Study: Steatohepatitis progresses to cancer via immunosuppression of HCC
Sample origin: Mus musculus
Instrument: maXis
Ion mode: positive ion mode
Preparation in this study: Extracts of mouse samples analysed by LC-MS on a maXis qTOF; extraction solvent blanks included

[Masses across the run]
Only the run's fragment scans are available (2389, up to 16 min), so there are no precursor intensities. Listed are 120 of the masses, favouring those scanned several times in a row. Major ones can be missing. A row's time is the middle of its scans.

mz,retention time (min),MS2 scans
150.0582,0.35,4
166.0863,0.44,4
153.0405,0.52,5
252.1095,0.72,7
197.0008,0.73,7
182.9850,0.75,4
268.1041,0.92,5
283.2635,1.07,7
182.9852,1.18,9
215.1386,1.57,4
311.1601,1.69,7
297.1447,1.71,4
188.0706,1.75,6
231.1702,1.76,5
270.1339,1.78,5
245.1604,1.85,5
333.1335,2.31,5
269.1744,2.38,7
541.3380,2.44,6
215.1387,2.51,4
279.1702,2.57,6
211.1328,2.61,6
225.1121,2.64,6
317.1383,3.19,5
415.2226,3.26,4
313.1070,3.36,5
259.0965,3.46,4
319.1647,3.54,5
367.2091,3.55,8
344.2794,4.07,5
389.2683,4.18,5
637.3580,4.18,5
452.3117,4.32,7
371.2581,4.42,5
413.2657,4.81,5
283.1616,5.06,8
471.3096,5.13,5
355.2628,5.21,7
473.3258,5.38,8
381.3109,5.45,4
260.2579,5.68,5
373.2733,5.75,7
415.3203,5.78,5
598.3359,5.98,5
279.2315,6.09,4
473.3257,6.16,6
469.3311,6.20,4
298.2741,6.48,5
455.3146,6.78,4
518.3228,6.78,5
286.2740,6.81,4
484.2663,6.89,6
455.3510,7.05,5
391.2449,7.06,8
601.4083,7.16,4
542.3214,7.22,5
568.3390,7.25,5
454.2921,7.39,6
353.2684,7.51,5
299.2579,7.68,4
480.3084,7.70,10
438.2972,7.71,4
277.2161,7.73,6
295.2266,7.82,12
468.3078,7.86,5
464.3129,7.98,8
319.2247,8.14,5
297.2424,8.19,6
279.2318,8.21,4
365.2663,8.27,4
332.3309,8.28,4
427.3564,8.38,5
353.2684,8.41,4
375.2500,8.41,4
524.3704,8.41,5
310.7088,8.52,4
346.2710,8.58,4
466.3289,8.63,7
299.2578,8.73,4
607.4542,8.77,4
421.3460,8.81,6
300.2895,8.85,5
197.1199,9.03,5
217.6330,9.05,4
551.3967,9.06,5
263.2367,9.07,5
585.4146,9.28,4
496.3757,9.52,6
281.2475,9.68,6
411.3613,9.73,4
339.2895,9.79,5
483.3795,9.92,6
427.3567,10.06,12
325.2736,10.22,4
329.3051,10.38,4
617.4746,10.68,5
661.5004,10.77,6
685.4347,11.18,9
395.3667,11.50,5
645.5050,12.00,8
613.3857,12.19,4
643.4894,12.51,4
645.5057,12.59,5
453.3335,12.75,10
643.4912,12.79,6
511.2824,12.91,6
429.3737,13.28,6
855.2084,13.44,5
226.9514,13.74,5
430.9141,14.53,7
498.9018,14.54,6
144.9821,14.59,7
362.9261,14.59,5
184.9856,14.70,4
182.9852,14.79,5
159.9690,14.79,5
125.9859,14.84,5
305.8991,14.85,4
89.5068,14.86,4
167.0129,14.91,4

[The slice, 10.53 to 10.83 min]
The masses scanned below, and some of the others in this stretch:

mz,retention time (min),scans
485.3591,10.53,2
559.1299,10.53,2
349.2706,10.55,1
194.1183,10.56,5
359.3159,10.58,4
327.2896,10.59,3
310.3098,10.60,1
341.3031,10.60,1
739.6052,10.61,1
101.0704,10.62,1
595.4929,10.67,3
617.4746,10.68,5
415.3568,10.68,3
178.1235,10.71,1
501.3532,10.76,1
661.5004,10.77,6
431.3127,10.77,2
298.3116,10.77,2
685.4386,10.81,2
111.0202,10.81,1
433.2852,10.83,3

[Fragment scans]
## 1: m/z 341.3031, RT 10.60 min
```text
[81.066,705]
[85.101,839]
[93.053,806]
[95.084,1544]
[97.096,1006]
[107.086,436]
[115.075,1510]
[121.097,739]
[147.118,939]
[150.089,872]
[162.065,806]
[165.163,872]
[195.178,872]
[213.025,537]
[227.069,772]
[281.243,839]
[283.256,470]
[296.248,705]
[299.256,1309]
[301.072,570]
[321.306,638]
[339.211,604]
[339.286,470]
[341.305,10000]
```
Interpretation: The ion is C21H41O3+. A better scan would help confirm this.

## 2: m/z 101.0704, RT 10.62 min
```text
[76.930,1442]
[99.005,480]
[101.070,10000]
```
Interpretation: Tentative composition C4H9N2O+. A better scan would help confirm this.

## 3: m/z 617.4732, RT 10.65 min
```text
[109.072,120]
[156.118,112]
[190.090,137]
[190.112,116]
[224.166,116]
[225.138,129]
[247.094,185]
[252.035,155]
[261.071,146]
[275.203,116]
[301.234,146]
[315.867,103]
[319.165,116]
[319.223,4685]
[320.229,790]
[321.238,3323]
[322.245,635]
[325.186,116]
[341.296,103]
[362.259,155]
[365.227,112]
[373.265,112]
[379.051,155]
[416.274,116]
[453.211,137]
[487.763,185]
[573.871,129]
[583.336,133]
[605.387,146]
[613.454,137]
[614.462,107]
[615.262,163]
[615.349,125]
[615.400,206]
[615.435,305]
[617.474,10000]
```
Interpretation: C36H66NaO6+; most likely C36H66O6 as [M+Na]+. No structure assigned.
Fragment ions: 617.474 C36H66NaO6+ (precursor); 321.238 C18H34NaO3+; 319.223 C18H32NaO3+

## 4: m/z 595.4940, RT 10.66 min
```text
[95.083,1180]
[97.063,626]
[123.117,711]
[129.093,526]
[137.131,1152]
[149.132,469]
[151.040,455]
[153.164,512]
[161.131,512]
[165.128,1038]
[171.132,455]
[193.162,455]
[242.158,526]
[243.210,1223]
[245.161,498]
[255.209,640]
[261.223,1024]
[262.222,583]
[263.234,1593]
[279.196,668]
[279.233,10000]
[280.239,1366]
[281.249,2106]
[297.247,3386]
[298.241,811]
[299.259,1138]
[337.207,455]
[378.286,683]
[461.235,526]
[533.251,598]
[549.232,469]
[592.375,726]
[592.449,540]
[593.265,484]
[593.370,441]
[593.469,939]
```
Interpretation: Appears at about the same time as scan 3, and the two masses fit one molecule, C36H66O6, as [M+Na]+ there and [M+H]+ here. The ion is then C36H67O6+.
Fragment ions: 299.259 C18H35O3+; 281.249 C18H33O2+; 279.233 C18H31O2+; 279.196 C17H27O3+; 263.234 C18H31O+; 261.223 C18H29O+; 255.209 C19H27+; 243.210 C18H27+; 165.128 C11H17O+; 161.131 C12H17+; 153.164 C11H21+; 151.040 C8H7O3+; 149.132 C11H17+; 137.131 C10H17+; 123.117 C9H15+; 97.063 C6H9O+
Ranked candidates for C36H66O6 [M+H]+: CCCCCCC(O)CC1OC1CCCCCCCC(=O)OC(CC=CCCCCCCCC(=O)O)CCCCCC: 7%; not listed: 93%

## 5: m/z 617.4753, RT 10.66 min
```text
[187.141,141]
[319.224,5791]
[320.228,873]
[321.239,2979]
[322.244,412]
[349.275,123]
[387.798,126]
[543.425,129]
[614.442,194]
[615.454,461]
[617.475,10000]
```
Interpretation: C36H66NaO6+; most likely C36H66O6 as [M+Na]+. No structure assigned.

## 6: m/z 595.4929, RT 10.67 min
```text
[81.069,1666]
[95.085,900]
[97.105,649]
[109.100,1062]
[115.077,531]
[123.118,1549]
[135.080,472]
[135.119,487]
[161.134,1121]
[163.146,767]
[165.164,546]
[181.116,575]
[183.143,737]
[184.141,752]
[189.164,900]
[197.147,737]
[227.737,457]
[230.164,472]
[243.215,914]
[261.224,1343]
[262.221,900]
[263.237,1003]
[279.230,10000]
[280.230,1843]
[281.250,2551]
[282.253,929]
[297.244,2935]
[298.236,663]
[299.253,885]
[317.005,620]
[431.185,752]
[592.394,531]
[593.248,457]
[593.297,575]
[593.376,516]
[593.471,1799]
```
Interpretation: Comes out with scan 3, and the two masses fit one molecule, C36H66O6, as [M+Na]+ there and [M+H]+ here. That would make the ion C36H67O6+.
Fragment ions: 297.244 C18H33O3+; 281.250 C18H33O2+; 279.230 C18H31O2+; 263.237 C18H31O+; 261.224 C18H29O+; 189.164 C14H21+; 165.164 C12H21+; 163.146 C12H19+; 161.134 C12H17+; 135.080 C9H11O+; 123.118 C9H15+; 115.077 C6H11O2+; 109.100 C8H13+; 95.085 C7H11+; 81.069 C6H9+
Ranked candidates for C36H66O6 [M+H]+: CCCCCCC(O)CC1OC1CCCCCCCC(=O)OC(CC=CCCCCCCCC(=O)O)CCCCCC: 7%; not listed: 93%

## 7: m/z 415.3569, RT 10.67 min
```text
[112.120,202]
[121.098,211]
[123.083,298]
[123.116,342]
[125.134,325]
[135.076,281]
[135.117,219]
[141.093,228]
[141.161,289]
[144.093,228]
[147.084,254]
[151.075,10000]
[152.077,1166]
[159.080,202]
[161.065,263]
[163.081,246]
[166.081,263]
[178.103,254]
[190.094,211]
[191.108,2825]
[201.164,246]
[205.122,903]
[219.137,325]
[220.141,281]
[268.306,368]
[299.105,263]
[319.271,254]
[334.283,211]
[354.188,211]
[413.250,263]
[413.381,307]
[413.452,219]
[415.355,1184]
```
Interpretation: Tentative composition C28H47O2+. A better scan would help confirm this.
Fragment ions: 415.355 C28H47O2+ (precursor); 205.122 C13H17O2+; 191.108 C12H15O2+; 151.075 C9H11O2+
Ranked candidates for C28H46O2 [M+H]+: CC(=CCCC1(C)CCc2cc(O)c(C)c(C)c2O1)CCCC(C)CCCC(C)C: 11%; CC(=CCCC(C)CCCC1(C)CCc2cc(O)c(C)c(C)c2O1)CCCC(C)C: 9%; CC(C)=CCCC(C)CCCC(C)CCCC1(C)CCc2cc(O)c(C)c(C)c2O1: 8%; CC(C)=CCCC(C)CCCC(C)CCCC1(C)CCc2c(C)c(O)cc(C)c2O1: 7%; CC(=CCCC(C)CCCC1(C)CCc2c(C)c(O)cc(C)c2O1)CCCC(C)C: 4%; not listed: 61%

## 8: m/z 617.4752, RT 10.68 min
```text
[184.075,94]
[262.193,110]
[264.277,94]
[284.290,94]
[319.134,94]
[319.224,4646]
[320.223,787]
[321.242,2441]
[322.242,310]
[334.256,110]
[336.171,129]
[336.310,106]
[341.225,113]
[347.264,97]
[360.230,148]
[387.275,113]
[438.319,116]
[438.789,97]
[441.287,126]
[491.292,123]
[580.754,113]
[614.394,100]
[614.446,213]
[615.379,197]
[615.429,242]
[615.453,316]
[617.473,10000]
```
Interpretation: C36H66NaO6+; most likely C36H66O6 as [M+Na]+. No structure assigned.

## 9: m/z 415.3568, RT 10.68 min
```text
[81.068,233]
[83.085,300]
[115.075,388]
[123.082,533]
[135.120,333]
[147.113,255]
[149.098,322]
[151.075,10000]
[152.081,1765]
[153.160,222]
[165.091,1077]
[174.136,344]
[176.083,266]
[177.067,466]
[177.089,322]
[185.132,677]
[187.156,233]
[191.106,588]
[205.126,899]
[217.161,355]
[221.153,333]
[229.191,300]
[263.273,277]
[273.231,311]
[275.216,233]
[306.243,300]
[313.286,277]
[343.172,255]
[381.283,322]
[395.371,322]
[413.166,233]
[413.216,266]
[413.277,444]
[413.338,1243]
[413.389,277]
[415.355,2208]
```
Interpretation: Tentative composition C28H47O2+.
Fragment ions: 415.355 C28H47O2+ (precursor); 191.106 C12H15O2+; 185.132 C14H17+; 165.091 C10H13O2+; 151.075 C9H11O2+
Ranked candidates for C28H46O2 [M+H]+: CC(C)=CCCC(C)CCCC(C)CCCC1(C)CCc2cc(O)c(C)c(C)c2O1: 14%; CC(=CCCC1(C)CCc2cc(O)c(C)c(C)c2O1)CCCC(C)CCCC(C)C: 13%; CC(=CCCC(C)CCCC1(C)CCc2cc(O)c(C)c(C)c2O1)CCCC(C)C: 10%; CC(=CCCC(C)CCCC1(C)CCc2c(C)c(O)cc(C)c2O1)CCCC(C)C: 6%; CC(C)=CCCC(C)CCCC(C)CCCC1(C)CCc2c(C)c(O)cc(C)c2O1: 5%; not listed: 52%

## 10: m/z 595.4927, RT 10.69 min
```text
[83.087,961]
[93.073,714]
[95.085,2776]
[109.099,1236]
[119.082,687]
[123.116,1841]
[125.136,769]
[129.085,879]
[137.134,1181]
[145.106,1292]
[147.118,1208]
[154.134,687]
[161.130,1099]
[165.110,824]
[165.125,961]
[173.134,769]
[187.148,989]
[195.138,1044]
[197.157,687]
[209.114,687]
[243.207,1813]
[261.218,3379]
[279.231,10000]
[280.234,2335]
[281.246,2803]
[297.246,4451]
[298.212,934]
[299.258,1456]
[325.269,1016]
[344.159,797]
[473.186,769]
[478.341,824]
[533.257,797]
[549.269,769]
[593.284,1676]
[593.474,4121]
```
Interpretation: Appears at about the same time as scan 3, and the two masses fit one molecule, C36H66O6, as [M+Na]+ there and [M+H]+ here. That would make the ion C36H67O6+.

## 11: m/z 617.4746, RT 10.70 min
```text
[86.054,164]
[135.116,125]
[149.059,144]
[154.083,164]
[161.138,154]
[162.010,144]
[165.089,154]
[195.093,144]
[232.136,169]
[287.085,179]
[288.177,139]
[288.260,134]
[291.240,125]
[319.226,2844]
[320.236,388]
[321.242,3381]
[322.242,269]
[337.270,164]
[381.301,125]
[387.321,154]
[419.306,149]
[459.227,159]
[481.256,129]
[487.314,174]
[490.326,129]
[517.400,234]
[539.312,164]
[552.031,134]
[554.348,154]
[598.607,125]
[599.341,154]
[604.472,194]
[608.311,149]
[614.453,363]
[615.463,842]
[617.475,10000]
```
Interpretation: Tentative composition C36H66NaO6+. A better scan would help confirm this.
Fragment ions: 617.475 C36H66NaO6+ (precursor); 387.321 C24H44NaO2+

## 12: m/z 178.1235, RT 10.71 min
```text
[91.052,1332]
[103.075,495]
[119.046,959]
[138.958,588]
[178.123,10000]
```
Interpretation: Tentative composition C11H16NO+.

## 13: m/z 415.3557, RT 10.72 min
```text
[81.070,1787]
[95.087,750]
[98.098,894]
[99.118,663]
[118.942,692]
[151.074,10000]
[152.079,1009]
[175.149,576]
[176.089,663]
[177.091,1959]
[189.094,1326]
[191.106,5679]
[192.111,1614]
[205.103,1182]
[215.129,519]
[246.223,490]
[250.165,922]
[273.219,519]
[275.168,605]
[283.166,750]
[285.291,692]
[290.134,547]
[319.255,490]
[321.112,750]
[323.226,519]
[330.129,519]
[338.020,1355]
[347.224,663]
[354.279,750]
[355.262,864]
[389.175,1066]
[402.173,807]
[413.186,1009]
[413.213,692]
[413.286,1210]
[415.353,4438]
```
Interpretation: Tentative composition C28H47O2+. Class: Prenol lipids.
Fragment ions: 415.353 C28H47O2+ (precursor); 273.219 C19H29O+ loss of C9H18O; 191.106 C12H15O2+; 177.091 C11H13O2+; 175.149 C13H19+; 151.074 C9H11O2+; 99.118 C7H15+; 81.070 C6H9+
Ranked candidates for C28H46O2 [M+H]+: CC(=CCCC1(C)CCc2cc(O)c(C)c(C)c2O1)CCCC(C)CCCC(C)C: 14%; CC(C)=CCCC(C)CCCC(C)CCCC1(C)CCc2cc(O)c(C)c(C)c2O1: 9%; CC(=CCCC1(C)CCc2c(C)c(O)cc(C)c2O1)CCCC(C)CCCC(C)C: 8%; dehydro-gamma-tocopherol, Cc1c(O)cc2c(c1C)OC(C)(CCCC(C)CCCC(C)CCCC(C)C)C=C2: 7%; CC(=CCCC(C)CCCC1(C)CCc2cc(O)c(C)c(C)c2O1)CCCC(C)C: 6%; not listed: 56%

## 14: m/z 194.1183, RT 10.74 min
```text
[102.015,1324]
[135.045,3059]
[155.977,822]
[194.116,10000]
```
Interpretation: Tentative composition C11H16NO2+.
Fragment ions: 194.116 C11H16NO2+ (precursor); 135.045 C8H7O2+ loss of C3H9N

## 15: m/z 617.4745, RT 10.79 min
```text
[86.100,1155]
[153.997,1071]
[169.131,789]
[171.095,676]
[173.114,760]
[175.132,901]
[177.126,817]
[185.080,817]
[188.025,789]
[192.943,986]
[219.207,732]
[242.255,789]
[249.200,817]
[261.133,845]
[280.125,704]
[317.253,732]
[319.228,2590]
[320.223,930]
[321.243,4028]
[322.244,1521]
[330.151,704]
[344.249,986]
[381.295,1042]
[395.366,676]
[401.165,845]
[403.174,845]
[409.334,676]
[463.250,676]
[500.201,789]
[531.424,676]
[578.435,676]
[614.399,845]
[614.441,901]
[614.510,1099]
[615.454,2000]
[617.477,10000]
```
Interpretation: Tentative composition C36H66NaO6+. A better scan would help confirm this.

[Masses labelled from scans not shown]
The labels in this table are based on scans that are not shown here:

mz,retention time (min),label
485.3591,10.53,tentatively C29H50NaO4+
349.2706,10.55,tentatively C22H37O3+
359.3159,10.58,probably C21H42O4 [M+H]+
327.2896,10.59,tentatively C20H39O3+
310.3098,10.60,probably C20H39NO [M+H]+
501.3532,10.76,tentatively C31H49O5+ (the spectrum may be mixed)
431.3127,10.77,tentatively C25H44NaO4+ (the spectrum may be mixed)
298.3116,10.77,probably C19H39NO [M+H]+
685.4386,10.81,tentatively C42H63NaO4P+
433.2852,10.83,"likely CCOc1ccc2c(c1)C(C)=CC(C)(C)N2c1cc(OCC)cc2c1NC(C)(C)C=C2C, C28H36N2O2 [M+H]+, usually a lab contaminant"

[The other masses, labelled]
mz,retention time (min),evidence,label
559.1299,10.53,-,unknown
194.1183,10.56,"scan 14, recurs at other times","tentatively C11H16NO2+ (perhaps background, or a peak's tail)"
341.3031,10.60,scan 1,probably C21H41O3+
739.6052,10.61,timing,probably [2M+Na]+ of the molecule that gives 359.3159 (C21H42O4)
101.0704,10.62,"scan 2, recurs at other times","tentatively C4H9N2O+ (perhaps background, or a peak's tail)"
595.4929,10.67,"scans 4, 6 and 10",probably C36H66O6 [M+H]+
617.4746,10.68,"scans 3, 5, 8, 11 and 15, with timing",probably [M+Na]+ of the molecule that gives 595.4929 (C36H66O6)
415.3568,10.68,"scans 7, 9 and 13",tentatively C28H47O2+
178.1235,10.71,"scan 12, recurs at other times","tentatively C11H16NO+ (perhaps background, or a peak's tail)"
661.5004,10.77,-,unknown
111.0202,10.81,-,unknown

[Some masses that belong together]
- At 10.58 min, 2 masses probably come from one molecule, C21H42O4: 359.3159 [M+H]+ and 739.6052 [2M+Na]+.
- At 10.67 min, 2 masses probably come from one molecule, C36H66O6: 595.4929 [M+H]+ and 617.4746 [M+Na]+.